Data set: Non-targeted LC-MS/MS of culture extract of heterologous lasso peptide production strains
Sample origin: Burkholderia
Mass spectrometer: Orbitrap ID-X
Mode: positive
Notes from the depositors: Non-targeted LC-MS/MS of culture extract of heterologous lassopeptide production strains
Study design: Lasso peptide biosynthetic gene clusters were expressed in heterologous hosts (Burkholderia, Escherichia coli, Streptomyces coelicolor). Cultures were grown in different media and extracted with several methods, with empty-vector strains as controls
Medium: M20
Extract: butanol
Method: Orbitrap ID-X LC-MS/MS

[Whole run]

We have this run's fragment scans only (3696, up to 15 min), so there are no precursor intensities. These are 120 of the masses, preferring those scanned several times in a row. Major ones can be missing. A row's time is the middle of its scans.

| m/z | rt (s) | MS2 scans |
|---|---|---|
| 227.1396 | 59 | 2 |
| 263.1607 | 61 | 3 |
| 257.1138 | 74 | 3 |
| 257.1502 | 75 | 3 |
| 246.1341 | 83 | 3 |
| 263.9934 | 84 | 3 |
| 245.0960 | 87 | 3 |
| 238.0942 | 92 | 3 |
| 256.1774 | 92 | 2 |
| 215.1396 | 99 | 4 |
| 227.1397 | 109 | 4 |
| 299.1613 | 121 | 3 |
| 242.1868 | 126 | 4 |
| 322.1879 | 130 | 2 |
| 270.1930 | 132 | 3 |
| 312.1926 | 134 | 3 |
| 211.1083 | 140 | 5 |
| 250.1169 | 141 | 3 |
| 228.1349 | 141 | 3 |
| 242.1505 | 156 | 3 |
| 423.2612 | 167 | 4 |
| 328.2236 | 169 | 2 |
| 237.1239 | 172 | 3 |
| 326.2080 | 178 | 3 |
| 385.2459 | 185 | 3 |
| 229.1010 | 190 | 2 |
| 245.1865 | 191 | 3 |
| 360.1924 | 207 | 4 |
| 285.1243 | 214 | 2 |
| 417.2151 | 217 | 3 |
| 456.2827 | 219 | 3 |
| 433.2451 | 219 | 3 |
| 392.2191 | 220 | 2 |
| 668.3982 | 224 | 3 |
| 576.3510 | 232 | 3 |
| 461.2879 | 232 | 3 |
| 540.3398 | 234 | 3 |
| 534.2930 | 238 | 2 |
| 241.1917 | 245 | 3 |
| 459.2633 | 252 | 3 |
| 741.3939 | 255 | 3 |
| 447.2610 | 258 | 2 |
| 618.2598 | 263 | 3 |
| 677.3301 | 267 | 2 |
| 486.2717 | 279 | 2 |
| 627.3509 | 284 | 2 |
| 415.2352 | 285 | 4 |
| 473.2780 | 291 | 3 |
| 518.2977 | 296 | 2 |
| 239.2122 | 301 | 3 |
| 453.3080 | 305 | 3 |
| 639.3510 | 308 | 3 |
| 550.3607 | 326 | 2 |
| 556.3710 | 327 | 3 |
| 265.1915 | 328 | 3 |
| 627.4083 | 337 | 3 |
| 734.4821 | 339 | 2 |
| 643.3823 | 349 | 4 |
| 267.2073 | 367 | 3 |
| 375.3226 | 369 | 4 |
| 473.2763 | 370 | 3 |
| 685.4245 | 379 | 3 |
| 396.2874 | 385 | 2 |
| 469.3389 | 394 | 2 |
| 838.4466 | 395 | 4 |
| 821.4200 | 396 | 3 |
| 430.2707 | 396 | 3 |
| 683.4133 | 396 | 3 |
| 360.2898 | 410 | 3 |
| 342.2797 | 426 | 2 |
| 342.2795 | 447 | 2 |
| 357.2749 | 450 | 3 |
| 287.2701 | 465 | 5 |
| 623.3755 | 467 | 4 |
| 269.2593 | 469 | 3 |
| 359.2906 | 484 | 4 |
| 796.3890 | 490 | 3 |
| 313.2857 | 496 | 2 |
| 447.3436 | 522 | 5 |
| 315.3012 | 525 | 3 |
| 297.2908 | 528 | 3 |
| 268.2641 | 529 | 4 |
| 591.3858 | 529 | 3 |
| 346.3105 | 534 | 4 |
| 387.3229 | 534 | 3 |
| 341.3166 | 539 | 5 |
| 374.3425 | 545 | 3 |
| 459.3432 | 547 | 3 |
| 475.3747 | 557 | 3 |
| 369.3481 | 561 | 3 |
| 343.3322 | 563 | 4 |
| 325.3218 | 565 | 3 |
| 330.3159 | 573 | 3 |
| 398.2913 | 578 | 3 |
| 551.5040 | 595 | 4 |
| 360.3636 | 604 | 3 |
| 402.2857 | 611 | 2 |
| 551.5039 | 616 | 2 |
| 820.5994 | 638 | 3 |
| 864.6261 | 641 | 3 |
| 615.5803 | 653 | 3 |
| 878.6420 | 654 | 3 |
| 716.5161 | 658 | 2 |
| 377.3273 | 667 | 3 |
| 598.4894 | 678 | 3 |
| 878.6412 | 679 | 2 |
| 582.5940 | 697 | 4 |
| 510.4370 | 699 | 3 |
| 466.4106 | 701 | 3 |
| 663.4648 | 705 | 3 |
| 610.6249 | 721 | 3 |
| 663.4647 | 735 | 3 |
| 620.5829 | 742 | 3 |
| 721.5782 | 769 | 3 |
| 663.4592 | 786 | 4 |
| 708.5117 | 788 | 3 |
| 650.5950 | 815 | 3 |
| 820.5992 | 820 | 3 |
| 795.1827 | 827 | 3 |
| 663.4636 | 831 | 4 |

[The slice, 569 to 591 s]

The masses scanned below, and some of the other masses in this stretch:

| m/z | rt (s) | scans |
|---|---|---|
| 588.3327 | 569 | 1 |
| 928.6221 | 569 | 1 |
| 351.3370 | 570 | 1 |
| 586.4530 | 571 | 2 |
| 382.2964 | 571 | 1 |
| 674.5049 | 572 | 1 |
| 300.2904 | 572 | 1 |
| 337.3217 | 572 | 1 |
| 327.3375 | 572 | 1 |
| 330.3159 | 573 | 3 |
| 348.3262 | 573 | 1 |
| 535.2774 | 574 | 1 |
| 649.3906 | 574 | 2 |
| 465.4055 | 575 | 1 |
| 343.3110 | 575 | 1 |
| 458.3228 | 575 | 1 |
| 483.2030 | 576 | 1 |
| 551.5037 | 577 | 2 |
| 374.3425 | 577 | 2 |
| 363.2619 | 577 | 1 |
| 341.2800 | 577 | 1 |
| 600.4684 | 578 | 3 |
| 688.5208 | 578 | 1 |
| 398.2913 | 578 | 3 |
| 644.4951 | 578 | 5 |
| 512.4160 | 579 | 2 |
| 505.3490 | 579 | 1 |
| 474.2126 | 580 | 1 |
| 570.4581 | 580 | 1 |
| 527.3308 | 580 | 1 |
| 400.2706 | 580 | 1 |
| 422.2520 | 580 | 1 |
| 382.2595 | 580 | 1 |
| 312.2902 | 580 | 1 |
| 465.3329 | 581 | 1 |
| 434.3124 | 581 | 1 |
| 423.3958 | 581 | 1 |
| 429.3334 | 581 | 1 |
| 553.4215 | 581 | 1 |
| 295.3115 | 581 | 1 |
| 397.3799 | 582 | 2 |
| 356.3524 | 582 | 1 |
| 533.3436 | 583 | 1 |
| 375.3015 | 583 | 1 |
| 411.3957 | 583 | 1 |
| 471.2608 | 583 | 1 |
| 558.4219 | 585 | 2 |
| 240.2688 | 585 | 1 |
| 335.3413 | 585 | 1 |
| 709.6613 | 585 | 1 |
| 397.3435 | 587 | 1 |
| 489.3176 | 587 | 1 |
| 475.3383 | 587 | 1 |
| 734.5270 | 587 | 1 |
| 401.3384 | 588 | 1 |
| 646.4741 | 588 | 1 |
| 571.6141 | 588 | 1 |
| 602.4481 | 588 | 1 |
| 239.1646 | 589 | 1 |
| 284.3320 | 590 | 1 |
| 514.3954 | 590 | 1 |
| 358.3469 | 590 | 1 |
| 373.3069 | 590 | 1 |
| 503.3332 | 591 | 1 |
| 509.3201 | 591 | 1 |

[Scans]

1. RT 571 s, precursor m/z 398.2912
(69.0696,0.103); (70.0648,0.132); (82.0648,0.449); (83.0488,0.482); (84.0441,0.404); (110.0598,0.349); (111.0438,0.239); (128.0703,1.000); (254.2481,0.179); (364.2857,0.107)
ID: Composition C22H40NO5+; not identified further. Estimated probability 0.99.
Peak assignments:
  m/z 254.2481 C16H32NO+
  m/z 128.0703 C6H10NO2+
  m/z 111.0438 C6H7O2+
  m/z 110.0598 C6H8NO+
  m/z 84.0441 C4H6NO+
  m/z 83.0488 C5H7O+
  m/z 82.0648 C5H8N+
  m/z 70.0648 C4H8N+
  m/z 69.0696 C5H9+

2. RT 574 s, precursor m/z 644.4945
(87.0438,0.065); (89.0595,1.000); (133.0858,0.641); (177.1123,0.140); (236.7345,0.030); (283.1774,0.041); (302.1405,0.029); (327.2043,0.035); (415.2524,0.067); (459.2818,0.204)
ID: C32H70NO11+; most likely C32H66O11 as [M+NH4]+. No structure assigned. Estimated probability 0.90. Class: Organooxygen compounds.
Candidates for C32H66O11 [M+NH4]+, with the chance of each:
  CCCCCCCCCCCCOCCOCCOCCOCCOCCOCCOCCOCCOCCOCCO (0.37)
  CC(C)CC(C)CC(CC(C)C)OCCOCCOCCOCCOCCOCCOCCOCCOCCOCCO (0.06)
  CCCCCCCCCCC(C)OCCOCCOCCOCCOCCOCCOCCOCCOCCOCCO (in silico) (0.04)
  not listed (0.53)
Peak assignments:
  m/z 459.2818 C20H43O11+
  m/z 415.2524 C18H39O10+
  m/z 177.1123 C8H17O4+
  m/z 133.0858 C6H13O3+
  m/z 89.0595 C4H9O2+
  m/z 87.0438 C4H7O2+

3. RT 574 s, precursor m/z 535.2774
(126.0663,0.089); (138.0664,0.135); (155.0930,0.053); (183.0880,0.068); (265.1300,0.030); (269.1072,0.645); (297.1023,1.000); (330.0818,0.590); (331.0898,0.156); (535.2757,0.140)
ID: Low-mass fragments fit 138.0664 C6H8N3O+, 126.0663 C5H8N3O+.

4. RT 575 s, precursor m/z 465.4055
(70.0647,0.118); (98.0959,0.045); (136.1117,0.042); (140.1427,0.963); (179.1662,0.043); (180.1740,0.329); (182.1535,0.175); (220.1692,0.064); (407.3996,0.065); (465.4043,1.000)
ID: Composition C28H53N2O3+; not identified further. Estimated probability 0.95.
Peak assignments:
  m/z 465.4043 C28H53N2O3+ precursor
  m/z 407.3996 C26H51N2O+ loss of C2H2O2
  m/z 220.1692 C14H22NO+
  m/z 182.1535 C11H20NO+
  m/z 180.1740 C12H22N+
  m/z 140.1427 C9H18N+
  m/z 136.1117 C9H14N+
  m/z 98.0959 C6H12N+
  m/z 70.0647 C4H8N+

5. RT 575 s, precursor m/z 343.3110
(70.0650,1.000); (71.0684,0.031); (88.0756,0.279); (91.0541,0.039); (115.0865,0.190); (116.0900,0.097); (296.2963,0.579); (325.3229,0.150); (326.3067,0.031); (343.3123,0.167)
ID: Low-mass fragments fit 115.0865 C5H11N2O+, 88.0756 C4H10NO+, 70.0650 C4H8N+. Commonly read as 70.0650 (proline immonium), though other structures fit.

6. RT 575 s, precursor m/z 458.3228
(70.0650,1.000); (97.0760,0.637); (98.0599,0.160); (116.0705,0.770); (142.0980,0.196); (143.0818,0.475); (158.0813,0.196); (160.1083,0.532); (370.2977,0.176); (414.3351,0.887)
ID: Low-mass fragments fit 158.0813 C7H12NO3+, 143.0818 C6H11N2O2+, 116.0705 C5H10NO2+, 97.0760 C5H9N2+, 70.0650 C4H8N+. Commonly read as 70.0650 (proline immonium), though other structures fit.

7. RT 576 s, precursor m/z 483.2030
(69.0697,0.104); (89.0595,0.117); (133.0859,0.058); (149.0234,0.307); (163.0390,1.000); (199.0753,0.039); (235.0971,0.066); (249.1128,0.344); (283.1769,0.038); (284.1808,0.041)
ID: Low-mass fragments fit 133.0859 C6H13O3+, 89.0595 C4H9O2+, 69.0697 C5H9+.

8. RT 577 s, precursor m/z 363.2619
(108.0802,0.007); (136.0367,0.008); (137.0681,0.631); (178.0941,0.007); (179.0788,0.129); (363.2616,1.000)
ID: Composition C19H36N2NaO3+; not identified further. Estimated probability 0.97. Class: Carboxylic acids and derivatives. Another ion of the same compound would help confirm this.
Peak assignments:
  m/z 363.2616 C19H36N2NaO3+ precursor
  m/z 179.0788 C7H12N2NaO2+
  m/z 137.0681 C5H10N2NaO+

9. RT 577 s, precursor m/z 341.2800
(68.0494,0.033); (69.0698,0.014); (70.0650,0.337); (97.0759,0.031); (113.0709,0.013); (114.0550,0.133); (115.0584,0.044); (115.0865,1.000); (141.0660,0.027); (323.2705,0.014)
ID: Composition C19H37N2O3+; not identified further. Estimated probability 0.99. Class: Carboxylic acids and derivatives.
Peak assignments:
  m/z 115.0865 C5H11N2O+
  m/z 114.0550 C5H8NO2+
  m/z 70.0650 C4H8N+

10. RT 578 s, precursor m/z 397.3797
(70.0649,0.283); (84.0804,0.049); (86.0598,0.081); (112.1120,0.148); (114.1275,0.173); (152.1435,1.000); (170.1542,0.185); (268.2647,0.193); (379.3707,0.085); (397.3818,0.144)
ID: Composition C24H49N2O2+; not identified further. Estimated probability 1.00.
Peak assignments:
  m/z 397.3818 C24H49N2O2+ precursor
  m/z 268.2647 C17H34NO+
  m/z 170.1542 C10H20NO+
  m/z 152.1435 C10H18N+
  m/z 114.1275 C7H16N+
  m/z 112.1120 C7H14N+
  m/z 86.0598 C4H8NO+
  m/z 84.0804 C5H10N+
  m/z 70.0649 C4H8N+

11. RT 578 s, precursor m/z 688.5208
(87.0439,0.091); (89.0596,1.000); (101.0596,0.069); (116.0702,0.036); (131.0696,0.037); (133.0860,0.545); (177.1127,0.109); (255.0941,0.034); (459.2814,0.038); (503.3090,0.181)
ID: C34H74NO12+; most likely C34H70O12 as [M+NH4]+. No structure assigned. Estimated probability 0.88. Class: Organooxygen compounds.
Candidates for C34H70O12 [M+NH4]+, with the chance of each:
  CCCCCCCCCCCCOCCOCCOCCOCCOCCOCCOCCOCCOCCOCCOCCO (0.36)
  CCCCCCCCCCC(C)OCCOCCOCCOCCOCCOCCOCCOCCOCCOCCOCCO (in silico) (0.04)
  not listed (0.60)
Peak assignments:
  m/z 177.1127 C8H17O4+
  m/z 133.0860 C6H13O3+
  m/z 101.0596 C5H9O2+
  m/z 89.0596 C4H9O2+
  m/z 87.0439 C4H7O2+

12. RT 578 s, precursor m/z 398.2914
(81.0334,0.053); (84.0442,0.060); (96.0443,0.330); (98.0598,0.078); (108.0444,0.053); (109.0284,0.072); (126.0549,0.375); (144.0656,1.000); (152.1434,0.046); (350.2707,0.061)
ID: Composition C22H40NO5+; not identified further. Estimated probability 0.99.
Candidates for C22H41NO6 [M+H-H2O]+, with the chance of each:
  CCCCCCCCCCCCCC=CC(=O)NC(C=O)C(O)C(O)C(O)CO (0.11)
  not listed (0.89)
Peak assignments:
  m/z 350.2707 C21H36NO3+ loss of CH4O2
  m/z 152.1434 C10H18N+
  m/z 144.0656 C6H10NO3+
  m/z 126.0549 C6H8NO2+
  m/z 109.0284 C6H5O2+
  m/z 108.0444 C6H6NO+
  m/z 98.0598 C5H8NO+
  m/z 96.0443 C5H6NO+
  m/z 84.0442 C4H6NO+
  m/z 81.0334 C5H5O+

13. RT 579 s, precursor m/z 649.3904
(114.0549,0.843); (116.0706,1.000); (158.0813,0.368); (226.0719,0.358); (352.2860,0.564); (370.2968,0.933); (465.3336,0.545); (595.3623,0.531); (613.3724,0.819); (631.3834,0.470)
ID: Low-mass fragments fit 158.0813 C7H12NO3+, 116.0706 C5H10NO2+, 114.0549 C5H8NO2+.

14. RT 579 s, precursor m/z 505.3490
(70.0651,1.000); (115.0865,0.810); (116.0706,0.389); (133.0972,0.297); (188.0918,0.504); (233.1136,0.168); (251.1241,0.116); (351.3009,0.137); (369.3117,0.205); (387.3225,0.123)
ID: Ranked ion formulas (unconfirmed): C25H49N2O8+, score 0.82. Top candidate: [M+H]+ of C25H48N2O8. Under C25H49N2O8+: assigned ions: 387.3225 C21H43N2O4+, 369.3117 C21H41N2O3+, 351.3009 C21H39N2O2+, 251.1241 C9H19N2O6+, 233.1136 C9H17N2O5+, 188.0918 C8H14NO4+, 133.0972 C5H13N2O2+, 116.0706 C5H10NO2+, 115.0865 C5H11N2O+, 70.0651 C4H8N+.

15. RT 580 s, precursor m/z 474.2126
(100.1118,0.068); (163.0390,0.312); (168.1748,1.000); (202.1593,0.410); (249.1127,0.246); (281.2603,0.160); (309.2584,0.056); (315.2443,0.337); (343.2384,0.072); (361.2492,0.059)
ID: Low-mass fragments fit 168.1748 C11H22N+, 100.1118 C6H14N+.

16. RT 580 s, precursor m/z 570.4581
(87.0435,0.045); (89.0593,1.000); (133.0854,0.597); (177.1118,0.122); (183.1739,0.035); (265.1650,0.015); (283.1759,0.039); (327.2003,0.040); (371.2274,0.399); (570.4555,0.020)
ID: C29H64NO9+; most likely C29H60O9 as [M+NH4]+. No structure assigned. Estimated probability 0.96. Class: Organooxygen compounds.
Candidates for C29H60O9 [M+NH4]+, with the chance of each:
  CCCCCCCCCCCC(C)OCCOCCOCCOCCOCCOCCOCCOCCO (0.26)
  CCCCCCCCCCCCCOCCOCCOCCOCCOCCOCCOCCOCCO (0.14)
  CCCCCCCCCCC(CC)OCCOCCOCCOCCOCCOCCOCCOCCO (in silico) (0.04)
  CCCCCCC(CCCCCC)OCCOCCOCCOCCOCCOCCOCCOCCO (in silico) (0.03)
  not listed (0.53)
Peak assignments:
  m/z 570.4555 C29H64NO9+ precursor
  m/z 371.2274 C16H35O9+
  m/z 327.2003 C14H31O8+
  m/z 177.1118 C8H17O4+
  m/z 133.0854 C6H13O3+
  m/z 89.0593 C4H9O2+
  m/z 87.0435 C4H7O2+

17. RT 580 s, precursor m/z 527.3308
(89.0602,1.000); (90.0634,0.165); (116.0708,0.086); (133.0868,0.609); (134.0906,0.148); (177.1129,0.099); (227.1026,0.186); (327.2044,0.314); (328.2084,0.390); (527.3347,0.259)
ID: Low-mass fragments fit 116.0708 C5H10NO2+, 89.0602 C4H9O2+. Commonly read as 89.0602 (polyethylene glycol unit), though other structures fit.

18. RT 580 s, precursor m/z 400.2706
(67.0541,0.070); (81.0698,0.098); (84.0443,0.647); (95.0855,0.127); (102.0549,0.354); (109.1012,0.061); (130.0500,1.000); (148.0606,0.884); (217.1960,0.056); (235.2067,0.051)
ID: C21H38NO6+; most likely C21H37NO6 as [M+H]+. No structure assigned. Estimated probability 0.95. Class: Carboxylic acids and derivatives.
Peak assignments:
  m/z 235.2067 C16H27O+
  m/z 217.1960 C16H25+
  m/z 148.0606 C5H10NO4+
  m/z 130.0500 C5H8NO3+
  m/z 109.1012 C8H13+
  m/z 102.0549 C4H8NO2+
  m/z 95.0855 C7H11+
  m/z 84.0443 C4H6NO+
  m/z 81.0698 C6H9+
  m/z 67.0541 C5H7+

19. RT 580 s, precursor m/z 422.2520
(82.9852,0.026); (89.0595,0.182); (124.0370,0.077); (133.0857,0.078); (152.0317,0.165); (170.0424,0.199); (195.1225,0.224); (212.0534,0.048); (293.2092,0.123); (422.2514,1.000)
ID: Appears at about the same time as scan 18, and together they fit one molecule, C21H37NO6, as [M+H]+ there and [M+Na]+ here. So this ion is probably C21H37NNaO6+.
Peak assignments:
  m/z 422.2514 C21H37NNaO6+ precursor
  m/z 293.2092 C16H30NaO3+
  m/z 212.0534 C7H11NNaO5+
  m/z 195.1225 C8H19O5+
  m/z 170.0424 C5H9NNaO4+
  m/z 152.0317 C5H7NNaO3+
  m/z 124.0370 C4H7NNaO2+

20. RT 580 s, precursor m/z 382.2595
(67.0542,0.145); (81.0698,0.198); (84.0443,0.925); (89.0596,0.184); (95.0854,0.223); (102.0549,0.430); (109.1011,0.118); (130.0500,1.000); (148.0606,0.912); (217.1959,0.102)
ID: Elutes with scan 18, and the two masses fit one molecule, C21H37NO6, as [M+H]+ there and [M+H-H2O]+ here. So this ion is probably C21H36NO5+.
Peak assignments:
  m/z 217.1959 C16H25+
  m/z 148.0606 C5H10NO4+
  m/z 130.0500 C5H8NO3+
  m/z 109.1011 C8H13+
  m/z 102.0549 C4H8NO2+
  m/z 95.0854 C7H11+
  m/z 84.0443 C4H6NO+
  m/z 81.0698 C6H9+
  m/z 67.0542 C5H7+

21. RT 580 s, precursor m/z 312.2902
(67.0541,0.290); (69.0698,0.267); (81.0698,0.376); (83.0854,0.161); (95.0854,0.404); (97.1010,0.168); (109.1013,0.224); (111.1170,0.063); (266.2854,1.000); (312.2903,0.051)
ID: C19H38NO2+; most likely C19H37NO2 as [M+H]+. No structure assigned. Estimated probability 0.93. Class: Carboxylic acids and derivatives.
Peak assignments:
  m/z 312.2903 C19H38NO2+ precursor
  m/z 266.2854 C18H36N+ loss of CH2O2
  m/z 111.1170 C8H15+
  m/z 109.1013 C8H13+
  m/z 97.1010 C7H13+
  m/z 95.0854 C7H11+
  m/z 83.0854 C6H11+
  m/z 81.0698 C6H9+
  m/z 69.0698 C5H9+
  m/z 67.0541 C5H7+

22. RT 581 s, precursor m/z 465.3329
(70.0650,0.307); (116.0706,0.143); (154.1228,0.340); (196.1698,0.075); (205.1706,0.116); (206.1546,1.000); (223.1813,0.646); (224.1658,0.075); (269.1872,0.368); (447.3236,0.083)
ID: Ion formula probably C26H45N2O5+. Estimated probability 0.84.
Peak assignments:
  m/z 447.3236 C26H43N2O4+ loss of H2O
  m/z 269.1872 C14H25N2O3+
  m/z 223.1813 C13H23N2O+
  m/z 206.1546 C13H20NO+
  m/z 205.1706 C13H21N2+
  m/z 196.1698 C12H22NO+
  m/z 154.1228 C9H16NO+
  m/z 116.0706 C5H10NO2+
  m/z 70.0650 C4H8N+

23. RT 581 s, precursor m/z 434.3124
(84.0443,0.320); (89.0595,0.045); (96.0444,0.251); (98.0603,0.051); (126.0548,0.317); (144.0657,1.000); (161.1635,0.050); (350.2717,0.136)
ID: C22H44NO7+; most likely C22H43NO7 as [M+H]+. No structure assigned. Estimated probability 0.99. Class: Organooxygen compounds.
Candidates for C22H43NO7 [M+H]+, with the chance of each:
  CCCCCCCCCCCCCC(O)CC(=O)NC1C(O)OC(CO)C(O)C1O (in silico) (0.08)
  CCCCCCCCCCCCCC(O)CC(=O)NC(C=O)C(O)C(O)C(O)CO (in silico) (0.07)
  not listed (0.85)
Peak assignments:
  m/z 144.0657 C6H10NO3+
  m/z 126.0548 C6H8NO2+
  m/z 98.0603 C5H8NO+
  m/z 96.0444 C5H6NO+
  m/z 89.0595 C4H9O2+
  m/z 84.0443 C4H6NO+

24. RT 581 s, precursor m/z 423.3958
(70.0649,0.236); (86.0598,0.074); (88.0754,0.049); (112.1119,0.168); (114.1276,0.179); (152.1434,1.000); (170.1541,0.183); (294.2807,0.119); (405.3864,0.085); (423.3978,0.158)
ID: Ion formula probably C26H51N2O2+. Estimated probability 0.90.
Peak assignments:
  m/z 423.3978 C26H51N2O2+ precursor
  m/z 170.1541 C10H20NO+
  m/z 152.1434 C10H18N+
  m/z 114.1276 C7H16N+
  m/z 112.1119 C7H14N+
  m/z 88.0754 C4H10NO+
  m/z 86.0598 C4H8NO+
  m/z 70.0649 C4H8N+

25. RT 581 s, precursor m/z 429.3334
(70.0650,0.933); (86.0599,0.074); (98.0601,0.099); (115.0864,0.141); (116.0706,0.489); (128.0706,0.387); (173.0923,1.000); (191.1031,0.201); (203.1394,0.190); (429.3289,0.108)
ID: C23H45N2O5+; most likely C23H44N2O5 as [M+H]+. No structure assigned. Estimated probability 0.97. Class: Carboxylic acids and derivatives.
Peak assignments:
  m/z 429.3289 C23H45N2O5+ precursor
  m/z 203.1394 C9H19N2O3+
  m/z 191.1031 C7H15N2O4+
  m/z 173.0923 C7H13N2O3+
  m/z 128.0706 C6H10NO2+
  m/z 116.0706 C5H10NO2+
  m/z 115.0864 C5H11N2O+
  m/z 98.0601 C5H8NO+
  m/z 86.0599 C4H8NO+
  m/z 70.0650 C4H8N+

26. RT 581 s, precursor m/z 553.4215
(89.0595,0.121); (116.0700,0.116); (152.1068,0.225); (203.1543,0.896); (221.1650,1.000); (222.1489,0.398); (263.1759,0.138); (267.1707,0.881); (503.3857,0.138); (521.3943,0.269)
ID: Neutral losses: CH4O to 521.3943. Ranked ion formulas (unconfirmed): C31H57N2O6+, score 0.70. Under C31H57N2O6+: fragments: 521.3943 C30H53N2O5+, 503.3857 C30H51N2O4+, 267.1707 C14H23N2O3+, 263.1759 C15H23N2O2+, 222.1489 C13H20NO2+, 221.1650 C13H21N2O+, 203.1543 C13H19N2+, 152.1068 C9H14NO+, 116.0700 C5H10NO2+.

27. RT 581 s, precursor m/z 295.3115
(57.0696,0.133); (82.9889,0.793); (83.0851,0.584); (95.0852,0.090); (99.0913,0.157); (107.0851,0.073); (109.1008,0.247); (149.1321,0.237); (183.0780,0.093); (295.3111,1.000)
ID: Low-mass fragments fit 109.1008 C8H13+, 99.0913 C5H11N2+, 95.0852 C7H11+, 83.0851 C6H11+, 57.0696 C4H9+.

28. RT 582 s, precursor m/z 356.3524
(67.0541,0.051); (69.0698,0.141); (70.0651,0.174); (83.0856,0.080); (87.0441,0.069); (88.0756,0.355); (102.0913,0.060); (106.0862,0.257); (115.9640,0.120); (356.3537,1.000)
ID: [M+H]+ of C22H45NO2; a weak lead is n-oleyldiethanolamine, CCCCCCCCC=CCCCCCCCCN(CCO)CCO or something close to it. Estimated probability 0.51.
Peak assignments:
  m/z 356.3537 C22H46NO2+ precursor
  m/z 106.0862 C4H12NO2+
  m/z 102.0913 C5H12NO+
  m/z 88.0756 C4H10NO+
  m/z 87.0441 C4H7O2+
  m/z 83.0856 C6H11+
  m/z 70.0651 C4H8N+
  m/z 69.0698 C5H9+
  m/z 67.0541 C5H7+

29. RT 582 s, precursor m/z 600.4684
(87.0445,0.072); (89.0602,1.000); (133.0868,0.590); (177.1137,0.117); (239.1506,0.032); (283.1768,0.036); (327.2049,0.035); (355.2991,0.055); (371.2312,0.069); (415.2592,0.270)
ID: [M+NH4]+ of C30H62O10; probably Polidocanol, CCCCCCCCCCCCOCCOCCOCCOCCOCCOCCOCCOCCOCCO or a near isomer. Estimated probability 0.82. Class: Organooxygen compounds. A better scan would help confirm this.
Peak assignments:
  m/z 133.0868 C6H13O3+
  m/z 89.0602 C4H9O2+
  m/z 87.0445 C4H7O2+

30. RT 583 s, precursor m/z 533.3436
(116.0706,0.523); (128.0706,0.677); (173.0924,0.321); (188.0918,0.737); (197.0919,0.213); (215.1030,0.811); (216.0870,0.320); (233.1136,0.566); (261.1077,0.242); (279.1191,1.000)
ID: Ranked ion formulas (unconfirmed): C26H49N2O9+, score 0.81. Top candidate: [M+H]+ of C26H48N2O9. Under C26H49N2O9+: fragment formulas: 279.1191 C10H19N2O7+, 261.1077 C10H17N2O6+, 233.1136 C9H17N2O5+, 216.0870 C9H14NO5+, 215.1030 C9H15N2O4+, 197.0919 C9H13N2O3+, 188.0918 C8H14NO4+, 173.0924 C7H13N2O3+, 128.0706 C6H10NO2+, 116.0706 C5H10NO2+.

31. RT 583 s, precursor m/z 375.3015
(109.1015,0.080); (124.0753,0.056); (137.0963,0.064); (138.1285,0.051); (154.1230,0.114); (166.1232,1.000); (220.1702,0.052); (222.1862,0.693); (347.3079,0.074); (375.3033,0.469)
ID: Ion formula probably C23H39N2O2+. Estimated probability 0.68.
Peak assignments:
  m/z 375.3033 C23H39N2O2+ precursor
  m/z 222.1862 C14H24NO+
  m/z 220.1702 C14H22NO+
  m/z 166.1232 C10H16NO+
  m/z 154.1230 C9H16NO+
  m/z 138.1285 C9H16N+
  m/z 137.0963 C9H13O+
  m/z 124.0753 C7H10NO+
  m/z 109.1015 C8H13+

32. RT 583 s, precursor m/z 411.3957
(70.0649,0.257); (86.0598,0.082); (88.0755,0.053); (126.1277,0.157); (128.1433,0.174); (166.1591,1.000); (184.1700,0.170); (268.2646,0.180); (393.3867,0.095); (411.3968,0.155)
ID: Ion formula probably C25H51N2O2+. Estimated probability 0.84.
Peak assignments:
  m/z 411.3968 C25H51N2O2+ precursor
  m/z 268.2646 C17H34NO+
  m/z 184.1700 C11H22NO+
  m/z 166.1591 C11H20N+
  m/z 128.1433 C8H18N+
  m/z 126.1277 C8H16N+
  m/z 88.0755 C4H10NO+
  m/z 86.0598 C4H8NO+
  m/z 70.0649 C4H8N+

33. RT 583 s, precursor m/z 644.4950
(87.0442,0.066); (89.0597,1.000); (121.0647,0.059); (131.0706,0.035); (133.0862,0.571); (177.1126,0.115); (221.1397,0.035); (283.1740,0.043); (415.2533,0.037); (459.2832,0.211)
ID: C32H70NO11+; most likely C32H66O11 as [M+NH4]+. No structure assigned. Estimated probability 0.90. Class: Organooxygen compounds.
Candidates for C32H66O11 [M+NH4]+, with the chance of each:
  CCCCCCCCCCCCOCCOCCOCCOCCOCCOCCOCCOCCOCCOCCO (0.37)
  CC(C)CC(C)CC(CC(C)C)OCCOCCOCCOCCOCCOCCOCCOCCOCCOCCO (0.06)
  CCCCCCCCCCC(C)OCCOCCOCCOCCOCCOCCOCCOCCOCCOCCO (in silico) (0.04)
  not listed (0.53)
Peak assignments:
  m/z 283.1740 C12H27O7+
  m/z 177.1126 C8H17O4+
  m/z 133.0862 C6H13O3+
  m/z 121.0647 C8H9O+
  m/z 89.0597 C4H9O2+
  m/z 87.0442 C4H7O2+

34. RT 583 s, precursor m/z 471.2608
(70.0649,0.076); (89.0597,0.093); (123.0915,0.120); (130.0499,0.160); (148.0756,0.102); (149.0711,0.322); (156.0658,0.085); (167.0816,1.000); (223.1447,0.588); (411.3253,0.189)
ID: C25H35N4O5+; most likely C25H34N4O5 as [M+H]+. No structure assigned. Estimated probability 0.73. Class: Benzene and substituted derivatives.
Candidates for C25H34N4O5 [M+H]+, with the chance of each:
  Cc1ccc(NC(=O)Nc2ccc(C)c(NC(=O)OCC(C)C)c2)cc1NC(=O)OCC(C)C (0.08)
  CCCCOC(=O)Nc1cc(NC(=O)Nc2ccc(C)c(NC(=O)OCCCC)c2)ccc1C (0.05)
  not listed (0.87)
Peak assignments:
  m/z 223.1447 C12H19N2O2+
  m/z 167.0816 C8H11N2O2+
  m/z 156.0658 C7H10NO3+
  m/z 149.0711 C8H9N2O+
  m/z 148.0756 C9H10NO+
  m/z 130.0499 C5H8NO3+
  m/z 123.0915 C7H11N2+
  m/z 70.0649 C4H8N+

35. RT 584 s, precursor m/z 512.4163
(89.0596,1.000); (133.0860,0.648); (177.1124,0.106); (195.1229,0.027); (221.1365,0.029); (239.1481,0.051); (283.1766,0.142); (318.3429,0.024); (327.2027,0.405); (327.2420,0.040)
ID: C26H58NO8+; most likely C26H54O8 as [M+NH4]+. No structure assigned. Estimated probability 0.95. Class: Organooxygen compounds.
Peak assignments:
  m/z 327.2027 C14H31O8+
  m/z 239.1481 C10H23O6+
  m/z 177.1124 C8H17O4+
  m/z 133.0860 C6H13O3+
  m/z 89.0596 C4H9O2+

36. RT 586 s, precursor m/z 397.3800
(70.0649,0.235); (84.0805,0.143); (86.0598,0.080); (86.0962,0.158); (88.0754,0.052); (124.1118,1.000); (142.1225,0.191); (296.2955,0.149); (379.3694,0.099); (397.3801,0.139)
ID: Composition C24H49N2O2+; not identified further. Estimated probability 0.98.
Peak assignments:
  m/z 397.3801 C24H49N2O2+ precursor
  m/z 379.3694 C24H47N2O+ loss of H2O
  m/z 296.2955 C19H38NO+
  m/z 142.1225 C8H16NO+
  m/z 124.1118 C8H14N+
  m/z 88.0754 C4H10NO+
  m/z 86.0962 C5H12N+
  m/z 86.0598 C4H8NO+
  m/z 84.0805 C5H10N+
  m/z 70.0649 C4H8N+

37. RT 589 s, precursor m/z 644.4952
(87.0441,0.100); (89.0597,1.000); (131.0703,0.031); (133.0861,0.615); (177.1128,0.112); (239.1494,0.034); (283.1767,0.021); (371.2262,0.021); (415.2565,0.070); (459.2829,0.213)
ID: C32H70NO11+; most likely C32H66O11 as [M+NH4]+. No structure assigned. Estimated probability 0.90. Class: Organooxygen compounds.
Candidates for C32H66O11 [M+NH4]+, with the chance of each:
  CCCCCCCCCCCCOCCOCCOCCOCCOCCOCCOCCOCCOCCOCCO (0.37)
  CC(C)CC(C)CC(CC(C)C)OCCOCCOCCOCCOCCOCCOCCOCCOCCOCCO (0.06)
  CCCCCCCCCCC(C)OCCOCCOCCOCCOCCOCCOCCOCCOCCOCCO (in silico) (0.04)
  not listed (0.53)
Peak assignments:
  m/z 177.1128 C8H17O4+
  m/z 133.0861 C6H13O3+
  m/z 89.0597 C4H9O2+
  m/z 87.0441 C4H7O2+

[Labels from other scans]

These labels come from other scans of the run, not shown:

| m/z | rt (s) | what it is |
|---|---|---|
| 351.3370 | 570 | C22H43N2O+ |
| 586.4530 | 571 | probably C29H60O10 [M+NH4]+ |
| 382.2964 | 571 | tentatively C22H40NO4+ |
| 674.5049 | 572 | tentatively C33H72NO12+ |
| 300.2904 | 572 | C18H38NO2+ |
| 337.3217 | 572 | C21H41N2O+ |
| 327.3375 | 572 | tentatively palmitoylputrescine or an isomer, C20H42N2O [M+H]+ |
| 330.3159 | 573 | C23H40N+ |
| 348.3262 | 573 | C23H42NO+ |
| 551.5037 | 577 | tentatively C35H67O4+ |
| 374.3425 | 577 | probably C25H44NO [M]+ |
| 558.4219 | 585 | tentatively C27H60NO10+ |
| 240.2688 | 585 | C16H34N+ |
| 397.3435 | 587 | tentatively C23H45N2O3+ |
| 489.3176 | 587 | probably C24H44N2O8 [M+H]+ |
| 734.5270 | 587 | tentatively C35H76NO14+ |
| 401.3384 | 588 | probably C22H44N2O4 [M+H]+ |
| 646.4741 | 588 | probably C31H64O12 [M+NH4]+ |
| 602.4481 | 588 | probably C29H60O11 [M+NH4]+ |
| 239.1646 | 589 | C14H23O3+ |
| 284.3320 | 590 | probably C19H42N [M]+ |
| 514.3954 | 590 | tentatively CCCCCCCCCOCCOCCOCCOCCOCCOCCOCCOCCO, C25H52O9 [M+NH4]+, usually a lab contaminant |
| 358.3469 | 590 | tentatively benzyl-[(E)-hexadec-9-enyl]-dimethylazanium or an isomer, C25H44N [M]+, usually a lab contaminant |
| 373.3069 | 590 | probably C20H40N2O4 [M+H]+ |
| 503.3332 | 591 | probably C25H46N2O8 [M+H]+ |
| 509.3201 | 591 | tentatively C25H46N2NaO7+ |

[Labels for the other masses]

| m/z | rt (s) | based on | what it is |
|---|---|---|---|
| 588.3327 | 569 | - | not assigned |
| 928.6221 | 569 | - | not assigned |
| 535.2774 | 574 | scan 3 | not assigned |
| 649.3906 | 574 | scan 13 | not assigned |
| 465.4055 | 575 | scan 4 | C28H53N2O3+ |
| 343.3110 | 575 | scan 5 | not assigned |
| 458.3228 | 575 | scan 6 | not assigned |
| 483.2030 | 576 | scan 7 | not assigned |
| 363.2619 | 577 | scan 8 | probably C19H36N2NaO3+ |
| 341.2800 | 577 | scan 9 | C19H37N2O3+ |
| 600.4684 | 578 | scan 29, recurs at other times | likely Polidocanol or an isomer, C30H62O10 [M+NH4]+, usually a lab contaminant (perhaps background, or a peak's tail) |
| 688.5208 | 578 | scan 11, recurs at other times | probably C34H70O12 [M+NH4]+ (perhaps background, or a peak's tail) |
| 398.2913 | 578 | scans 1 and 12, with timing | probably [M+H-2H2O]+ of the molecule that gives 434.3124 (C22H43NO7) |
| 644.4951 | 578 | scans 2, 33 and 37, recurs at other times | probably C32H66O11 [M+NH4]+ (perhaps background, or a peak's tail) |
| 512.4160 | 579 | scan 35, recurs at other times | probably C26H54O8 [M+NH4]+ (perhaps background, or a peak's tail) |
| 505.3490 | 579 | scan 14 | not assigned |
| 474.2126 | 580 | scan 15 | not assigned |
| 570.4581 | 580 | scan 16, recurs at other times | probably C29H60O9 [M+NH4]+ (perhaps background, or a peak's tail) |
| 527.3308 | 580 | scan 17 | not assigned |
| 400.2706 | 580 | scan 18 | probably C21H37NO6 [M+H]+ |
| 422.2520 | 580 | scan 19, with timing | probably [M+Na]+ of the molecule that gives 400.2706 (C21H37NO6) |
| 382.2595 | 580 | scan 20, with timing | probably [M+H-H2O]+ of the molecule that gives 400.2706 (C21H37NO6) |
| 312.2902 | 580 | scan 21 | probably C19H37NO2 [M+H]+ |
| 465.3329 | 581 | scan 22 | tentatively C26H45N2O5+ |
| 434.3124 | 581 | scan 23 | probably C22H43NO7 [M+H]+ |
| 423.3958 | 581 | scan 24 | tentatively C26H51N2O2+ |
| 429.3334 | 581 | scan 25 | probably C23H44N2O5 [M+H]+ |
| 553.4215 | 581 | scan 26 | not assigned |
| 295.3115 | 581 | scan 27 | not assigned |
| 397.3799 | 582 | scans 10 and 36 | C24H49N2O2+ |
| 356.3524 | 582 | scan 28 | tentatively n-oleyldiethanolamine or an isomer, C22H45NO2 [M+H]+, usually a lab contaminant |
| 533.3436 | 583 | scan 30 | not assigned |
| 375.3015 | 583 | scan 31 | tentatively C23H39N2O2+ |
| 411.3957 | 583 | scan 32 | tentatively C25H51N2O2+ |
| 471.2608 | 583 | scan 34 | probably C25H34N4O5 [M+H]+ |
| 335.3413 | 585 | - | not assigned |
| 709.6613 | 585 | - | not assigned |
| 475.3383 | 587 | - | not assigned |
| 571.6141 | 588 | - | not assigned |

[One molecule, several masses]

- At 580 s, 3 masses probably come from one molecule, C21H37NO6: 400.2706 [M+H]+, 422.2520 [M+Na]+ and 382.2595 [M+H-H2O]+.
- At 581 s, 2 masses probably come from one molecule, C22H43NO7: 434.3124 [M+H]+ and 398.2913 [M+H-2H2O]+.